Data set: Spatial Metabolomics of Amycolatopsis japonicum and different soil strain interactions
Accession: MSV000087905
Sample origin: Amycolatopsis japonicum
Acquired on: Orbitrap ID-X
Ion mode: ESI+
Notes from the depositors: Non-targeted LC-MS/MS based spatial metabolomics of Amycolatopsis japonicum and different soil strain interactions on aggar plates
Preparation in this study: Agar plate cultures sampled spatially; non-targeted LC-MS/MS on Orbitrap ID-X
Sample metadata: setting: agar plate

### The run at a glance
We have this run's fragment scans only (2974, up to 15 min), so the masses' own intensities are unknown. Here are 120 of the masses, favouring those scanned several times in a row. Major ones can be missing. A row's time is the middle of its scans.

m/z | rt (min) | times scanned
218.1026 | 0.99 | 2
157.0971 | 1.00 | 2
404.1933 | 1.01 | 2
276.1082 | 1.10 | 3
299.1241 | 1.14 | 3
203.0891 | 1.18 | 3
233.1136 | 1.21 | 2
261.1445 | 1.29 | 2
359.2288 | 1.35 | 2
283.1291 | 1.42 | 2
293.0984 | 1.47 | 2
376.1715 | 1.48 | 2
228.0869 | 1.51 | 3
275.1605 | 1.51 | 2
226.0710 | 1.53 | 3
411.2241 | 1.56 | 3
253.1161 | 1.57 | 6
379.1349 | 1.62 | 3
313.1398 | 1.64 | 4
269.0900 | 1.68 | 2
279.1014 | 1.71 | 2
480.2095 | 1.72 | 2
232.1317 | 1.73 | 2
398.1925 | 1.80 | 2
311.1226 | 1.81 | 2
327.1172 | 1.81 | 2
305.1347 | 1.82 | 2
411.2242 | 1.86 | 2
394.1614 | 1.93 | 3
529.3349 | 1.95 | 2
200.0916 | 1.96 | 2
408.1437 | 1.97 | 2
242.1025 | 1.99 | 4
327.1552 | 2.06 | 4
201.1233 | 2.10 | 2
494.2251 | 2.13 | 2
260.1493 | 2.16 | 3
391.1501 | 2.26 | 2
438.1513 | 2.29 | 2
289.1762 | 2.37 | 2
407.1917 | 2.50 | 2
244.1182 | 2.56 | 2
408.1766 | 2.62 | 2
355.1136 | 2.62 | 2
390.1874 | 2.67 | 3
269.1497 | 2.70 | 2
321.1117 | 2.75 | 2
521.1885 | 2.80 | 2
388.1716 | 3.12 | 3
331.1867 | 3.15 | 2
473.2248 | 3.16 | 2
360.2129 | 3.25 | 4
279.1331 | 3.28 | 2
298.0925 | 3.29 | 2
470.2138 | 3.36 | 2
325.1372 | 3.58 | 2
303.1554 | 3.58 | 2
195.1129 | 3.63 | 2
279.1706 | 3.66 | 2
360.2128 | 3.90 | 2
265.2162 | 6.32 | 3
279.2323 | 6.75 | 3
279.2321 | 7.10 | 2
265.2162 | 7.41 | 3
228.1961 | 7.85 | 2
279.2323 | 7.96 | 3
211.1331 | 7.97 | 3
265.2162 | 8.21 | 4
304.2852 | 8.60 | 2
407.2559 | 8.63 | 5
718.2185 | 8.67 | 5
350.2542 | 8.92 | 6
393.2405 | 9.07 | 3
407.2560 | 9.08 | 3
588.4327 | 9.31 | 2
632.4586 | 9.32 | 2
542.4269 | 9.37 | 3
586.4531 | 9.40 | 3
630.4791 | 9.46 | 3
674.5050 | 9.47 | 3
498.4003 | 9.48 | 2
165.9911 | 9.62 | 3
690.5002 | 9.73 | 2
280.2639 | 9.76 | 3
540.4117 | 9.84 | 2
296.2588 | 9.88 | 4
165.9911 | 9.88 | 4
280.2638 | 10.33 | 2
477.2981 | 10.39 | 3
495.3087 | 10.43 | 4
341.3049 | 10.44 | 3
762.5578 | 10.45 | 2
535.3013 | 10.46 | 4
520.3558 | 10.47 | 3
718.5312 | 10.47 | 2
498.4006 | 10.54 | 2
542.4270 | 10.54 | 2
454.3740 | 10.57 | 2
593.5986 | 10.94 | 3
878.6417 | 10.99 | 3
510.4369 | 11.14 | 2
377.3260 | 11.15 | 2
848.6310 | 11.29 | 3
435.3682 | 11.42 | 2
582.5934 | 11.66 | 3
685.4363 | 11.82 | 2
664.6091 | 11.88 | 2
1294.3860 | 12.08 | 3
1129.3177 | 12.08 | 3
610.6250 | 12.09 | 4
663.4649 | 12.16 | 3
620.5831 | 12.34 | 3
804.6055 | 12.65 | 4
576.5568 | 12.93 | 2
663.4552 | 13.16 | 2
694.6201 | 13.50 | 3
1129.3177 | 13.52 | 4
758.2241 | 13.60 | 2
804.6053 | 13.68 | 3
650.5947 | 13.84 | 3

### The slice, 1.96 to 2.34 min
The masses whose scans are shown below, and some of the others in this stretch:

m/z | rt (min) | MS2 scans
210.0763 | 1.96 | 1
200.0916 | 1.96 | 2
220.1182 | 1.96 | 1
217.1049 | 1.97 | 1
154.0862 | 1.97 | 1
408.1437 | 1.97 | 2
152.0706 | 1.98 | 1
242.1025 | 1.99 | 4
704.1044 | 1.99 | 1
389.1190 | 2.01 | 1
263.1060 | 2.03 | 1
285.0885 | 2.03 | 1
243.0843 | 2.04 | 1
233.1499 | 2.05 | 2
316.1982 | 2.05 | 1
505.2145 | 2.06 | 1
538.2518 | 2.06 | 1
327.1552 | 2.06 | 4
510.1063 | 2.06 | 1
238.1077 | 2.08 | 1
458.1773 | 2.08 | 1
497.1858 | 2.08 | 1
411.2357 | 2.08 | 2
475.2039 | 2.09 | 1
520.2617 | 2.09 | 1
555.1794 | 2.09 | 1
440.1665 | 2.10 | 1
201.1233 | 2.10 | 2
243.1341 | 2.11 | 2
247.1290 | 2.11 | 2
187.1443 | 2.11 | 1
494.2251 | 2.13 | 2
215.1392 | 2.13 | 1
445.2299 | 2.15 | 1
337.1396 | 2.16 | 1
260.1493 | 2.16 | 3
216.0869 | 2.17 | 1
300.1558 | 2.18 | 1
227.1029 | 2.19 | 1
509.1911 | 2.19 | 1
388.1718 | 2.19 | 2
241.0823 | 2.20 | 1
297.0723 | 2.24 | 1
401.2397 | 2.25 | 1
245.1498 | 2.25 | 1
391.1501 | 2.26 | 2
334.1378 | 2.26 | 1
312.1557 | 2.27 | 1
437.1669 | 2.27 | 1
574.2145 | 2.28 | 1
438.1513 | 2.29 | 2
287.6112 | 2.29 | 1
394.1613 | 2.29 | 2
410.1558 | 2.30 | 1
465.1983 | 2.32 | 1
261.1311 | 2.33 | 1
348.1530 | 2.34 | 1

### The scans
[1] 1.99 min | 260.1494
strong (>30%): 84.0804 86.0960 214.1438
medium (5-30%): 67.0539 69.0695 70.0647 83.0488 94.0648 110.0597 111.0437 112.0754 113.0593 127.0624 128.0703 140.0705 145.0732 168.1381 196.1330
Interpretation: Ion C12H22NO5+, likely [M+H]+ of C12H21NO5; structure open. (p = 0.98). Likely class: Carboxylic acids and derivatives.
Ranked candidates for C12H21NO5 [M+H]+:
  CC(=O)C(CCC(=O)O)NC(CC(C)C)C(=O)O (in silico): 0.10
  something else: 0.90
Fragment ions:
  m/z 214.1438 C11H20NO3+ loss of CH2O2
  m/z 196.1330 C11H18NO2+ loss of CH2O2 + H2O
  m/z 168.1381 C10H18NO+ loss of C2H4O4
  m/z 140.0705 C7H10NO2+
  m/z 128.0703 C6H10NO2+
  m/z 113.0593 C6H9O2+
  m/z 112.0754 C6H10NO+
  m/z 111.0437 C6H7O2+
  m/z 110.0597 C6H8NO+
  m/z 94.0648 C6H8N+
  m/z 86.0960 C5H12N+
  m/z 84.0804 C5H10N+
  m/z 83.0488 C5H7O+
  m/z 70.0647 C4H8N+
  m/z 69.0695 C5H9+
  m/z 67.0539 C5H7+

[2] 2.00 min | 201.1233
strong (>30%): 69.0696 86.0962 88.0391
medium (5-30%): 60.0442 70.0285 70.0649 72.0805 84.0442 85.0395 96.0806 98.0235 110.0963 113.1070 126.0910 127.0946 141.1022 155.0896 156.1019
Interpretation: The ion is C9H17N2O3+. (p = 0.98).
Ranked candidates for C9H16N2O3 [M+H]+:
  CC(C)CC1N=C(O)C(CO)N=C1O: 0.11
  Cyclo-(Ile-Ser), CCC(C)C1NC(=O)C(CO)NC1=O: 0.04
  something else: 0.85
Fragment ions:
  m/z 156.1019 C8H14NO2+ loss of CH3NO
  m/z 141.1022 C7H13N2O+ loss of C2H4O2
  m/z 126.0910 C7H12NO+ loss of C2H5NO2
  m/z 113.1070 C6H13N2+ loss of C3H4O3
  m/z 110.0963 C7H12N+ loss of C2H5NO3
  m/z 98.0235 C4H4NO2+
  m/z 96.0806 C6H10N+
  m/z 88.0391 C3H6NO2+
  m/z 86.0962 C5H12N+
  m/z 85.0395 C3H5N2O+
  m/z 84.0442 C4H6NO+
  m/z 72.0805 C4H10N+
  m/z 70.0649 C4H8N+
  m/z 70.0285 C3H4NO+
  m/z 69.0696 C5H9+
  m/z 60.0442 C2H6NO+

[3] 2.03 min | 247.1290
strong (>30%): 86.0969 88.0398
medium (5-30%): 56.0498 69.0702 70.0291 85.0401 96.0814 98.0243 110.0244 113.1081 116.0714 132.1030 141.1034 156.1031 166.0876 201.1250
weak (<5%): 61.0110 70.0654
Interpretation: [M+H]+ of C10H18N2O5; a weak lead is aspartylleucine, CC(C)CC(NC(=O)C(N)CC(=O)O)C(=O)O or something close to it. (p = 0.64). Likely class: Carboxylic acids and derivatives.
Fragment ions:
  m/z 116.0714 C5H10NO2+
  m/z 113.1081 C6H13N2+
  m/z 110.0244 C5H4NO2+
  m/z 98.0243 C4H4NO2+
  m/z 96.0814 C6H10N+
  m/z 88.0398 C3H6NO2+
  m/z 86.0969 C5H12N+
  m/z 85.0401 C3H5N2O+
  m/z 70.0654 C4H8N+
  m/z 70.0291 C3H4NO+
  m/z 69.0702 C5H9+
  m/z 56.0498 C3H6N+

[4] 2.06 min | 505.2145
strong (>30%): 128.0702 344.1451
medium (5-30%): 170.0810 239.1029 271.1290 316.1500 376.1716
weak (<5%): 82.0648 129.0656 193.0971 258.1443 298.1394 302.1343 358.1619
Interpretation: Tentative composition C20H33N4O11+. (p = 0.66).
Fragment ions:
  m/z 376.1716 C15H26N3O8+
  m/z 344.1451 C14H22N3O7+
  m/z 316.1500 C13H22N3O6+
  m/z 298.1394 C13H20N3O5+
  m/z 271.1290 C12H19N2O5+
  m/z 239.1029 C11H15N2O4+
  m/z 170.0810 C8H12NO3+
  m/z 128.0702 C6H10NO2+

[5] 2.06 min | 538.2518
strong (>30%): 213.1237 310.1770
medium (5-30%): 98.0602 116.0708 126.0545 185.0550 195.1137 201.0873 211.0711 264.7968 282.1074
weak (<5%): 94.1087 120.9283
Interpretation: Small ions: 126.0545 C6H8NO2+, 116.0708 C5H10NO2+, 98.0602 C5H8NO+. No confident formula. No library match.

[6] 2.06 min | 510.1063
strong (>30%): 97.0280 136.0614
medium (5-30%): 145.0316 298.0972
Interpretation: Ion C16H25N5O10PS+, likely [M+H]+ of C16H24N5O10PS; structure open. (p = 0.83). Likely class: Purine nucleotides.
Ranked candidates for C16H24N5O10PS [M+H]+:
  CSCC1OC(n2cnc3c(=N)n(C4OC(COP(=O)(O)O)C(O)C4O)cnc32)C(O)C1O (in silico): 0.11
  something else: 0.89
Fragment ions:
  m/z 145.0316 C6H9O2S+
  m/z 136.0614 C5H6N5+
  m/z 97.0280 C5H5O2+

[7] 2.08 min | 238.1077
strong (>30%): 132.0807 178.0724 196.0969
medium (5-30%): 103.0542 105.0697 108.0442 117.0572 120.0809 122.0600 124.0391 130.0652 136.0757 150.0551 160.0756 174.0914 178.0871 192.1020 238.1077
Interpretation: Ion C12H16NO4+, likely [M+H]+ of C12H15NO4; structure open. (p = 0.96).
Fragment ions:
  m/z 238.1077 C12H16NO4+ (precursor)
  m/z 196.0969 C10H14NO3+ loss of C2H2O
  m/z 192.1020 C11H14NO2+ loss of CH2O2
  m/z 174.0914 C11H12NO+ loss of CH2O2 + H2O
  m/z 160.0756 C10H10NO+ loss of C2H6O3
  m/z 150.0551 C8H8NO2+ loss of C4H8O2
  m/z 136.0757 C8H10NO+
  m/z 132.0807 C9H10N+
  m/z 130.0652 C9H8N+
  m/z 124.0391 C6H6NO2+
  m/z 122.0600 C7H8NO+
  m/z 120.0809 C8H10N+
  m/z 108.0442 C6H6NO+
  m/z 105.0697 C8H9+
  m/z 103.0542 C8H7+

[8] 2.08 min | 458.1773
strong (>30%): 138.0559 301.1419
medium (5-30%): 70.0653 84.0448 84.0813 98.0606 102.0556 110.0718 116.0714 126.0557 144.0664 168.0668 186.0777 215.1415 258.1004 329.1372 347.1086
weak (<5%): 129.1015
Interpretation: Tentative composition C19H28N3O10+.

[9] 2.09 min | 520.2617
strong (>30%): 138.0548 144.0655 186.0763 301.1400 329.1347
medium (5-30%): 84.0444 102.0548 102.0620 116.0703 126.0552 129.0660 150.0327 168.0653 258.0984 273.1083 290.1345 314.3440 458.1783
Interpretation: Tentative composition C21H38N5O10+. (p = 0.51).
Fragment ions:
  m/z 329.1347 C14H21N2O7+
  m/z 301.1400 C13H21N2O6+
  m/z 290.1345 C11H20N3O6+
  m/z 273.1083 C11H17N2O6+
  m/z 258.0984 C12H12N5O2+
  m/z 168.0653 C8H10NO3+
  m/z 144.0655 C6H10NO3+
  m/z 138.0548 C7H8NO2+
  m/z 129.0660 C5H9N2O2+
  m/z 126.0552 C6H8NO2+
  m/z 116.0703 C5H10NO2+
  m/z 102.0548 C4H8NO2+
  m/z 84.0444 C4H6NO+

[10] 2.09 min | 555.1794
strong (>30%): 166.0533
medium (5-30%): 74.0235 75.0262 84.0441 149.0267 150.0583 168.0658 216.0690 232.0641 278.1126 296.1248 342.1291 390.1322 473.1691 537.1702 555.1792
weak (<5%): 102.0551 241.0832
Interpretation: Ion C20H35N4O10S2+, likely [M+H]+ of C20H34N4O10S2; structure open. (p = 0.91). Likely class: Carboxylic acids and derivatives.
Fragment ions:
  m/z 555.1792 C20H35N4O10S2+ (precursor)
  m/z 473.1691 C19H29N4O8S+
  m/z 390.1322 C15H24N3O7S+
  m/z 278.1126 C13H16N3O4+
  m/z 241.0832 C11H17N2S2+
  m/z 232.0641 C9H14NO4S+
  m/z 216.0690 C9H14NO3S+
  m/z 168.0658 C8H10NO3+
  m/z 166.0533 C5H12NO3S+
  m/z 150.0583 C5H12NO2S+
  m/z 149.0267 C5H9O3S+
  m/z 102.0551 C4H8NO2+
  m/z 84.0441 C4H6NO+
  m/z 75.0262 C3H7S+
  m/z 74.0235 C2H4NO2+

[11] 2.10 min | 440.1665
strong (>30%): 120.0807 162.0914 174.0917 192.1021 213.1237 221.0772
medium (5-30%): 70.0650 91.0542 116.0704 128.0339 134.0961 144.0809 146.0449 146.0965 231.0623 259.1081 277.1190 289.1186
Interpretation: Ion C19H26N3O9+, likely [M+H]+ of C19H25N3O9; structure open. (p = 0.94).
Fragment ions:
  m/z 289.1186 C15H17N2O4+
  m/z 277.1190 C14H17N2O4+
  m/z 259.1081 C14H15N2O3+
  m/z 221.0772 C7H13N2O6+
  m/z 213.1237 C10H17N2O3+
  m/z 192.1021 C11H14NO2+
  m/z 174.0917 C11H12NO+
  m/z 162.0914 C10H12NO+
  m/z 146.0965 C10H12N+
  m/z 146.0449 C5H8NO4+
  m/z 144.0809 C10H10N+
  m/z 134.0961 C9H12N+
  m/z 128.0339 C5H6NO3+
  m/z 120.0807 C8H10N+
  m/z 116.0704 C5H10NO2+
  m/z 91.0542 C7H7+
  m/z 70.0650 C4H8N+

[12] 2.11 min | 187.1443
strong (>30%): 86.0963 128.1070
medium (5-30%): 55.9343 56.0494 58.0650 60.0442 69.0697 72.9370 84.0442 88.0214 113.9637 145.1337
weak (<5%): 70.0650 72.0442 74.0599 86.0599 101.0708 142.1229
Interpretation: The ion is C9H19N2O2+. (p = 1.00). Likely class: Carboxylic acids and derivatives. Possibly formed in the source.
Fragment ions:
  m/z 145.1337 C7H17N2O+ loss of C2H2O
  m/z 128.1070 C7H14NO+ loss of C2H5NO
  m/z 101.0708 C4H9N2O+ loss of C5H10O
  m/z 86.0963 C5H12N+
  m/z 86.0599 C4H8NO+
  m/z 84.0442 C4H6NO+
  m/z 74.0599 C3H8NO+
  m/z 70.0650 C4H8N+
  m/z 69.0697 C5H9+
  m/z 60.0442 C2H6NO+
  m/z 58.0650 C3H8N+
  m/z 56.0494 C3H6N+

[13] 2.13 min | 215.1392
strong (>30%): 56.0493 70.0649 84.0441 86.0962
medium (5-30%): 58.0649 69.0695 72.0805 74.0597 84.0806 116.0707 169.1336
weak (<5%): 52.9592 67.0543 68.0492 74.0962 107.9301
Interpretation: The ion is C10H19N2O3+. (p = 1.00).
Fragment ions:
  m/z 169.1336 C9H17N2O+ loss of CH2O2
  m/z 116.0707 C5H10NO2+ loss of C5H9NO
  m/z 86.0962 C5H12N+
  m/z 84.0806 C5H10N+
  m/z 84.0441 C4H6NO+
  m/z 74.0962 C4H12N+
  m/z 74.0597 C3H8NO+
  m/z 72.0805 C4H10N+
  m/z 70.0649 C4H8N+
  m/z 69.0695 C5H9+
  m/z 68.0492 C4H6N+
  m/z 67.0543 C5H7+
  m/z 58.0649 C3H8N+
  m/z 56.0493 C3H6N+

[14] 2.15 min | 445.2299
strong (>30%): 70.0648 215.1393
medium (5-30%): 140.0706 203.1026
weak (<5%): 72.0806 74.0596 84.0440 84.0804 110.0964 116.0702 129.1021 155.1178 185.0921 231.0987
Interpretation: Ion C19H33N4O8+, likely [M+H]+ of C19H32N4O8; structure open. (p = 0.99). Likely class: Polypeptides.
Ranked candidates for C19H32N4O8 [M+H]+:
  CC(C)C(NC(=O)C1CCCN1C(=O)C(CCC(=O)O)NC(=O)C(N)C(C)O)C(=O)O (in silico): 0.16
  something else: 0.84
Fragment ions:
  m/z 215.1393 C10H19N2O3+
  m/z 203.1026 C8H15N2O4+
  m/z 185.0921 C8H13N2O3+
  m/z 140.0706 C7H10NO2+
  m/z 84.0804 C5H10N+
  m/z 70.0648 C4H8N+

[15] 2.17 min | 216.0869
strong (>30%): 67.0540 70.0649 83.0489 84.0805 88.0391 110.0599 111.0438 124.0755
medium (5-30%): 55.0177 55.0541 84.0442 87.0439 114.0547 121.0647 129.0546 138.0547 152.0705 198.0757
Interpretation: Ion C9H14NO5+, likely [M+H]+ of C9H13NO5; structure open. (p = 0.93).
Fragment ions:
  m/z 198.0757 C9H12NO4+ loss of H2O
  m/z 152.0705 C8H10NO2+ loss of CH2O2 + H2O
  m/z 138.0547 C7H8NO2+ loss of C2H6O3
  m/z 129.0546 C6H9O3+ loss of C3H5NO2
  m/z 124.0755 C7H10NO+ loss of C2H4O4
  m/z 121.0647 C8H9O+ loss of CH5NO4
  m/z 114.0547 C5H8NO2+
  m/z 111.0438 C6H7O2+
  m/z 110.0599 C6H8NO+
  m/z 88.0391 C3H6NO2+
  m/z 87.0439 C4H7O2+
  m/z 84.0805 C5H10N+
  m/z 84.0442 C4H6NO+
  m/z 83.0489 C5H7O+
  m/z 70.0649 C4H8N+
  m/z 67.0540 C5H7+
  m/z 55.0541 C4H7+
  m/z 55.0177 C3H3O+

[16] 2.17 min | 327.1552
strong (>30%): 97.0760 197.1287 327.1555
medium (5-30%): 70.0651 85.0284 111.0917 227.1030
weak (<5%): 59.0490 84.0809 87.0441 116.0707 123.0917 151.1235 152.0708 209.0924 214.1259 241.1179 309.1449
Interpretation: Tentative composition C15H23N2O6+. (p = 0.89).
Fragment ions:
  m/z 327.1555 C15H23N2O6+ (precursor)
  m/z 227.1030 C10H15N2O4+
  m/z 197.1287 C10H17N2O2+
  m/z 152.0708 C8H10NO2+
  m/z 111.0917 C6H11N2+
  m/z 97.0760 C5H9N2+
  m/z 85.0284 C4H5O2+
  m/z 70.0651 C4H8N+

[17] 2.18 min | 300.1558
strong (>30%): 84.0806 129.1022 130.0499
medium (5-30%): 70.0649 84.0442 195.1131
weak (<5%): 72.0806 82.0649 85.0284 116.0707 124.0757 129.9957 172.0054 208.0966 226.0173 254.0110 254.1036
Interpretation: The ion is C13H22N3O5+. (p = 0.99).
Ranked candidates:
  CC(=O)NC(CCC(=O)NC1CCCCNC1=O)C(=O)O as [M+H]+ (in silico): 0.19
  CC(=O)NC(CCC(=O)O)C(=O)NC(CCCCN)C(=O)O as [M+H-H2O]+: 0.10
  something else: 0.71
Fragment ions:
  m/z 195.1131 C10H15N2O2+
  m/z 130.0499 C5H8NO3+
  m/z 129.1022 C6H13N2O+
  m/z 124.0757 C7H10NO+
  m/z 116.0707 C5H10NO2+
  m/z 85.0284 C4H5O2+
  m/z 84.0806 C5H10N+
  m/z 84.0442 C4H6NO+
  m/z 70.0649 C4H8N+

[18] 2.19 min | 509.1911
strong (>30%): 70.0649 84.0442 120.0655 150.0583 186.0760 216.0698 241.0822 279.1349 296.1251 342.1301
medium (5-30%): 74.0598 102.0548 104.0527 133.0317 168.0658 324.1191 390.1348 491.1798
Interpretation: Ion C19H33N4O10S+, likely [M+H]+ of C19H32N4O10S; structure open. (p = 0.93). Likely class: Carboxylic acids and derivatives.
Fragment ions:
  m/z 491.1798 C19H31N4O9S+ loss of H2O
  m/z 342.1301 C14H20N3O7+
  m/z 324.1191 C14H18N3O6+
  m/z 296.1251 C15H20O6+•
  m/z 241.0822 C10H13N2O5+
  m/z 186.0760 C8H12NO4+
  m/z 168.0658 C8H10NO3+
  m/z 150.0583 C5H12NO2S+
  m/z 133.0317 C5H9O2S+
  m/z 120.0655 C4H10NO3+
  m/z 104.0527 C4H10NS+
  m/z 102.0548 C4H8NO2+
  m/z 84.0442 C4H6NO+
  m/z 74.0598 C3H8NO+
  m/z 70.0649 C4H8N+

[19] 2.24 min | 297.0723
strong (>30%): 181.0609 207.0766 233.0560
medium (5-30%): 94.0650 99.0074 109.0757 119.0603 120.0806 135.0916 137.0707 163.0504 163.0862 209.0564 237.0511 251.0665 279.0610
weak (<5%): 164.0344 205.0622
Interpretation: Ion C12H13N2O7+, likely [M+H]+ of C12H12N2O7; structure open. (p = 0.84). Likely class: Carboxylic acids and derivatives.
Fragment ions:
  m/z 279.0610 C12H11N2O6+ loss of H2O
  m/z 251.0665 C11H11N2O5+ loss of CH2O2
  m/z 237.0511 C10H9N2O5+ loss of C2H4O2
  m/z 233.0560 C11H9N2O4+ loss of CH2O2 + H2O
  m/z 209.0564 C9H9N2O4+ loss of C3H4O3
  m/z 207.0766 C10H11N2O3+ loss of C2H2O4
  m/z 181.0609 C8H9N2O3+
  m/z 164.0344 C8H6NO3+
  m/z 163.0862 C9H11N2O+
  m/z 163.0504 C8H7N2O2+
  m/z 137.0707 C7H9N2O+
  m/z 135.0916 C8H11N2+
  m/z 120.0806 C8H10N+
  m/z 119.0603 C7H7N2+
  m/z 109.0757 C6H9N2+
  m/z 99.0074 C4H3O3+
  m/z 94.0650 C6H8N+

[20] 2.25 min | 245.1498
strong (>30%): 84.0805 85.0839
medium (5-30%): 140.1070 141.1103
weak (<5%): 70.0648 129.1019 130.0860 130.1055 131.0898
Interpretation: Ion C11H21N2O4+, likely [M+H]+ of C11H20N2O4; structure open. (p = 0.94). Likely class: Carboxylic acids and derivatives.
Fragment ions:
  m/z 140.1070 C8H14NO+
  m/z 84.0805 C5H10N+

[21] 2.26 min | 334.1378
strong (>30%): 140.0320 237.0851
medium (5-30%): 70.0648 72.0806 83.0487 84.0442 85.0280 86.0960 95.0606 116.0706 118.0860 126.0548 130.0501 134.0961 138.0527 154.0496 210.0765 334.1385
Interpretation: Ion C14H21N3NaO5+, likely [M+Na]+ of C14H21N3O5; structure open. (p = 0.94). Likely class: Polypeptides.
Ranked candidates for C14H21N3O5 [M+Na]+:
  CC(=O)NCC(=O)N1CCCC1C(=O)N1CCCC1C(=O)O (in silico): 0.15
  CC(NC=O)C(=O)N1CCCC1C(=O)N1CCCC1C(=O)O (in silico): 0.04
  something else: 0.81
Fragment ions:
  m/z 334.1385 C14H21N3NaO5+ (precursor)
  m/z 237.0851 C9H14N2NaO4+ loss of C5H7NO
  m/z 210.0765 C10H12NO4+
  m/z 154.0496 C7H8NO3+
  m/z 140.0320 C4H7NNaO3+
  m/z 138.0527 C5H9NNaO2+
  m/z 134.0961 C9H12N+
  m/z 130.0501 C5H8NO3+
  m/z 126.0548 C6H8NO2+
  m/z 118.0860 C5H12NO2+
  m/z 116.0706 C5H10NO2+
  m/z 95.0606 C5H7N2+
  m/z 86.0960 C5H12N+
  m/z 85.0280 C4H5O2+
  m/z 84.0442 C4H6NO+
  m/z 83.0487 C5H7O+
  m/z 72.0806 C4H10N+
  m/z 70.0648 C4H8N+

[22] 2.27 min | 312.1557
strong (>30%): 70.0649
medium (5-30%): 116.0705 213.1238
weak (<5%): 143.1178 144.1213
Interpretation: Appears at about the same time as scan 21, and together they fit one molecule, C14H21N3O5, as [M+Na]+ there and [M+H]+ here. So this ion is probably C14H22N3O5+.
Ranked candidates for C14H21N3O5 [M+H]+:
  CC(=O)NCC(=O)N1CCCC1C(=O)N1CCCC1C(=O)O (in silico): 0.20
  something else: 0.80
Fragment ions:
  m/z 213.1238 C10H17N2O3+ loss of C4H5NO2
  m/z 116.0705 C5H10NO2+
  m/z 70.0649 C4H8N+

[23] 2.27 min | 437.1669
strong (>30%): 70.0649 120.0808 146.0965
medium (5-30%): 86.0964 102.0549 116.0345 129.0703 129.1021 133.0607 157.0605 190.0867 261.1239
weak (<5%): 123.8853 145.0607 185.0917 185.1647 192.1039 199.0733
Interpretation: Small ions: 157.0605 C6H9N2O3+, 146.0965 C10H12N+, 129.1021 C6H13N2O+, 129.0703 C10H9+, 120.0808 C8H10N+, 116.0345 C4H6NO3+, 102.0549 C4H8NO2+, 86.0964 C5H12N+, 70.0649 C4H8N+. Often a marker: 120.0808 (phenylalanine immonium), 70.0649 (proline immonium); isomers are possible. Formula candidates: C19H25N4O8+ 0.43. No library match.

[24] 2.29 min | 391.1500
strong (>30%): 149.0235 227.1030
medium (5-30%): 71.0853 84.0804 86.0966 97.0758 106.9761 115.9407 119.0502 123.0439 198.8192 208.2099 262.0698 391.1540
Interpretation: Formula candidates: C19H23N2O7+ 0.75. If right, neutral C19H22N2O7, [M+H]+. Under C19H23N2O7+: assigned ions: 262.0698 C13H12NO5+, 227.1030 C10H15N2O4+, 149.0235 C8H5O3+, 123.0439 C7H7O2+, 97.0758 C5H9N2+, 86.0966 C5H12N+, 84.0804 C5H10N+, 71.0853 C5H11+. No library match.

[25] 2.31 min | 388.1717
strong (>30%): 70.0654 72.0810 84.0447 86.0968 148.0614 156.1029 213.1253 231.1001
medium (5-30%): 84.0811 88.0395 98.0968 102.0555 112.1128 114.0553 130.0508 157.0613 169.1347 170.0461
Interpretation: Small ions: 148.0614 C6H6N5+, 114.0553 C5H8NO2+, 102.0555 C4H8NO2+, 98.0968 C6H12N+, 88.0395 C3H6NO2+, 86.0968 C5H12N+, 84.0811 C5H10N+, 84.0447 C4H6NO+, 72.0810 C4H10N+, 70.0654 C4H8N+. Often a marker: 86.0968 (leucine or isoleucine immonium), 84.0811 (lysine or pipecolate immonium), 84.0447 (glutamate or glutamine fragment); isomers are possible. No confident formula. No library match.

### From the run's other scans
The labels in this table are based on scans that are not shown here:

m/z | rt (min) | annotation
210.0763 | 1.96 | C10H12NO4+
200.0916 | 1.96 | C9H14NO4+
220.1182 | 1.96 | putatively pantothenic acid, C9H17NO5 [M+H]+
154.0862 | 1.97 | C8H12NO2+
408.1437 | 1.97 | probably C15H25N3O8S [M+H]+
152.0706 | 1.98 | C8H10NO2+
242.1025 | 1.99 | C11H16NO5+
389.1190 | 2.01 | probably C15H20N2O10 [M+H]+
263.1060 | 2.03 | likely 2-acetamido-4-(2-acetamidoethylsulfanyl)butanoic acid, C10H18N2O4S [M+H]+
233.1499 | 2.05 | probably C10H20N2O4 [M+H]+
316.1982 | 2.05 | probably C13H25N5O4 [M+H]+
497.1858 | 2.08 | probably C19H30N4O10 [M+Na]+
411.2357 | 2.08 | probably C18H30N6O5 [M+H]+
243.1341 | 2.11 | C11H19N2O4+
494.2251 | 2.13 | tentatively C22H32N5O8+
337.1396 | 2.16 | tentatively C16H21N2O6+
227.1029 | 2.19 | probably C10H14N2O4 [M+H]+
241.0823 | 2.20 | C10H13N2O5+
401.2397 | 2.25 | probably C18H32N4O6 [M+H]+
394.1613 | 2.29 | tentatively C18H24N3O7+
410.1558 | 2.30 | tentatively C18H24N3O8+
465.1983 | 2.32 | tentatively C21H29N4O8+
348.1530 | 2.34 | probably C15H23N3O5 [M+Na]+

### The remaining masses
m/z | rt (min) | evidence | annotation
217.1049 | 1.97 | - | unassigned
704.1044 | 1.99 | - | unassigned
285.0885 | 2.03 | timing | probably [M+Na]+ of the molecule that gives 263.1060 (C10H18N2O4S)
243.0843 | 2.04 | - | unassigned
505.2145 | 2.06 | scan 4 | tentatively C20H33N4O11+
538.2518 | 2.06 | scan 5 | unassigned
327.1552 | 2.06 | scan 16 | tentatively C15H23N2O6+
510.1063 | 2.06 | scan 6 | probably C16H24N5O10PS [M+H]+
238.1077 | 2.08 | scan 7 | probably C12H15NO4 [M+H]+
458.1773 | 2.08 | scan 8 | tentatively C19H28N3O10+
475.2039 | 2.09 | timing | probably [M+H]+ of the molecule that gives 497.1858 (C19H30N4O10)
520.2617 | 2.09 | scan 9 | tentatively C21H38N5O10+
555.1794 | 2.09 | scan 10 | probably C20H34N4O10S2 [M+H]+
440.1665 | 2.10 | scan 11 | probably C19H25N3O9 [M+H]+
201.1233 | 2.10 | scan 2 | C9H17N2O3+
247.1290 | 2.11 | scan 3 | tentatively aspartylleucine or an isomer, C10H18N2O5 [M+H]+
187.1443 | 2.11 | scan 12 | C9H19N2O2+
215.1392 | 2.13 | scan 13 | C10H19N2O3+
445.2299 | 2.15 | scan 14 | probably C19H32N4O8 [M+H]+
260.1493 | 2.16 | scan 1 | probably C12H21NO5 [M+H]+
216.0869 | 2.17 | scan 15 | probably C9H13NO5 [M+H]+
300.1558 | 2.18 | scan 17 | C13H22N3O5+
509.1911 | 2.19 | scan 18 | probably C19H32N4O10S [M+H]+
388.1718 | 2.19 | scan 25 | unassigned
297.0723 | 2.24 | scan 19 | probably C12H12N2O7 [M+H]+
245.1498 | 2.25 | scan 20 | probably C11H20N2O4 [M+H]+
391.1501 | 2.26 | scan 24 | unassigned
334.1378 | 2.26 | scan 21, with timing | probably [M+Na]+ of the molecule that gives 312.1557 (C14H21N3O5)
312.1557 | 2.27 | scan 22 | probably C14H21N3O5 [M+H]+
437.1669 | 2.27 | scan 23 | unassigned
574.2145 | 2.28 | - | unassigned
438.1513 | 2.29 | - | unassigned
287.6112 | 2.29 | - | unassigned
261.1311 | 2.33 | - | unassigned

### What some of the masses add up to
- At 2.03 min, 2 masses probably come from one molecule, likely 2-acetamido-4-(2-acetamidoethylsulfanyl)butanoic acid (C10H18N2O4S): 263.1060 [M+H]+ and 285.0885 [M+Na]+.
- At 2.08 min, 2 masses probably come from one molecule, C19H30N4O10: 497.1858 [M+Na]+ and 475.2039 [M+H]+.
- At 2.27 min, 2 masses probably come from one molecule, C14H21N3O5: 312.1557 [M+H]+ and 334.1378 [M+Na]+.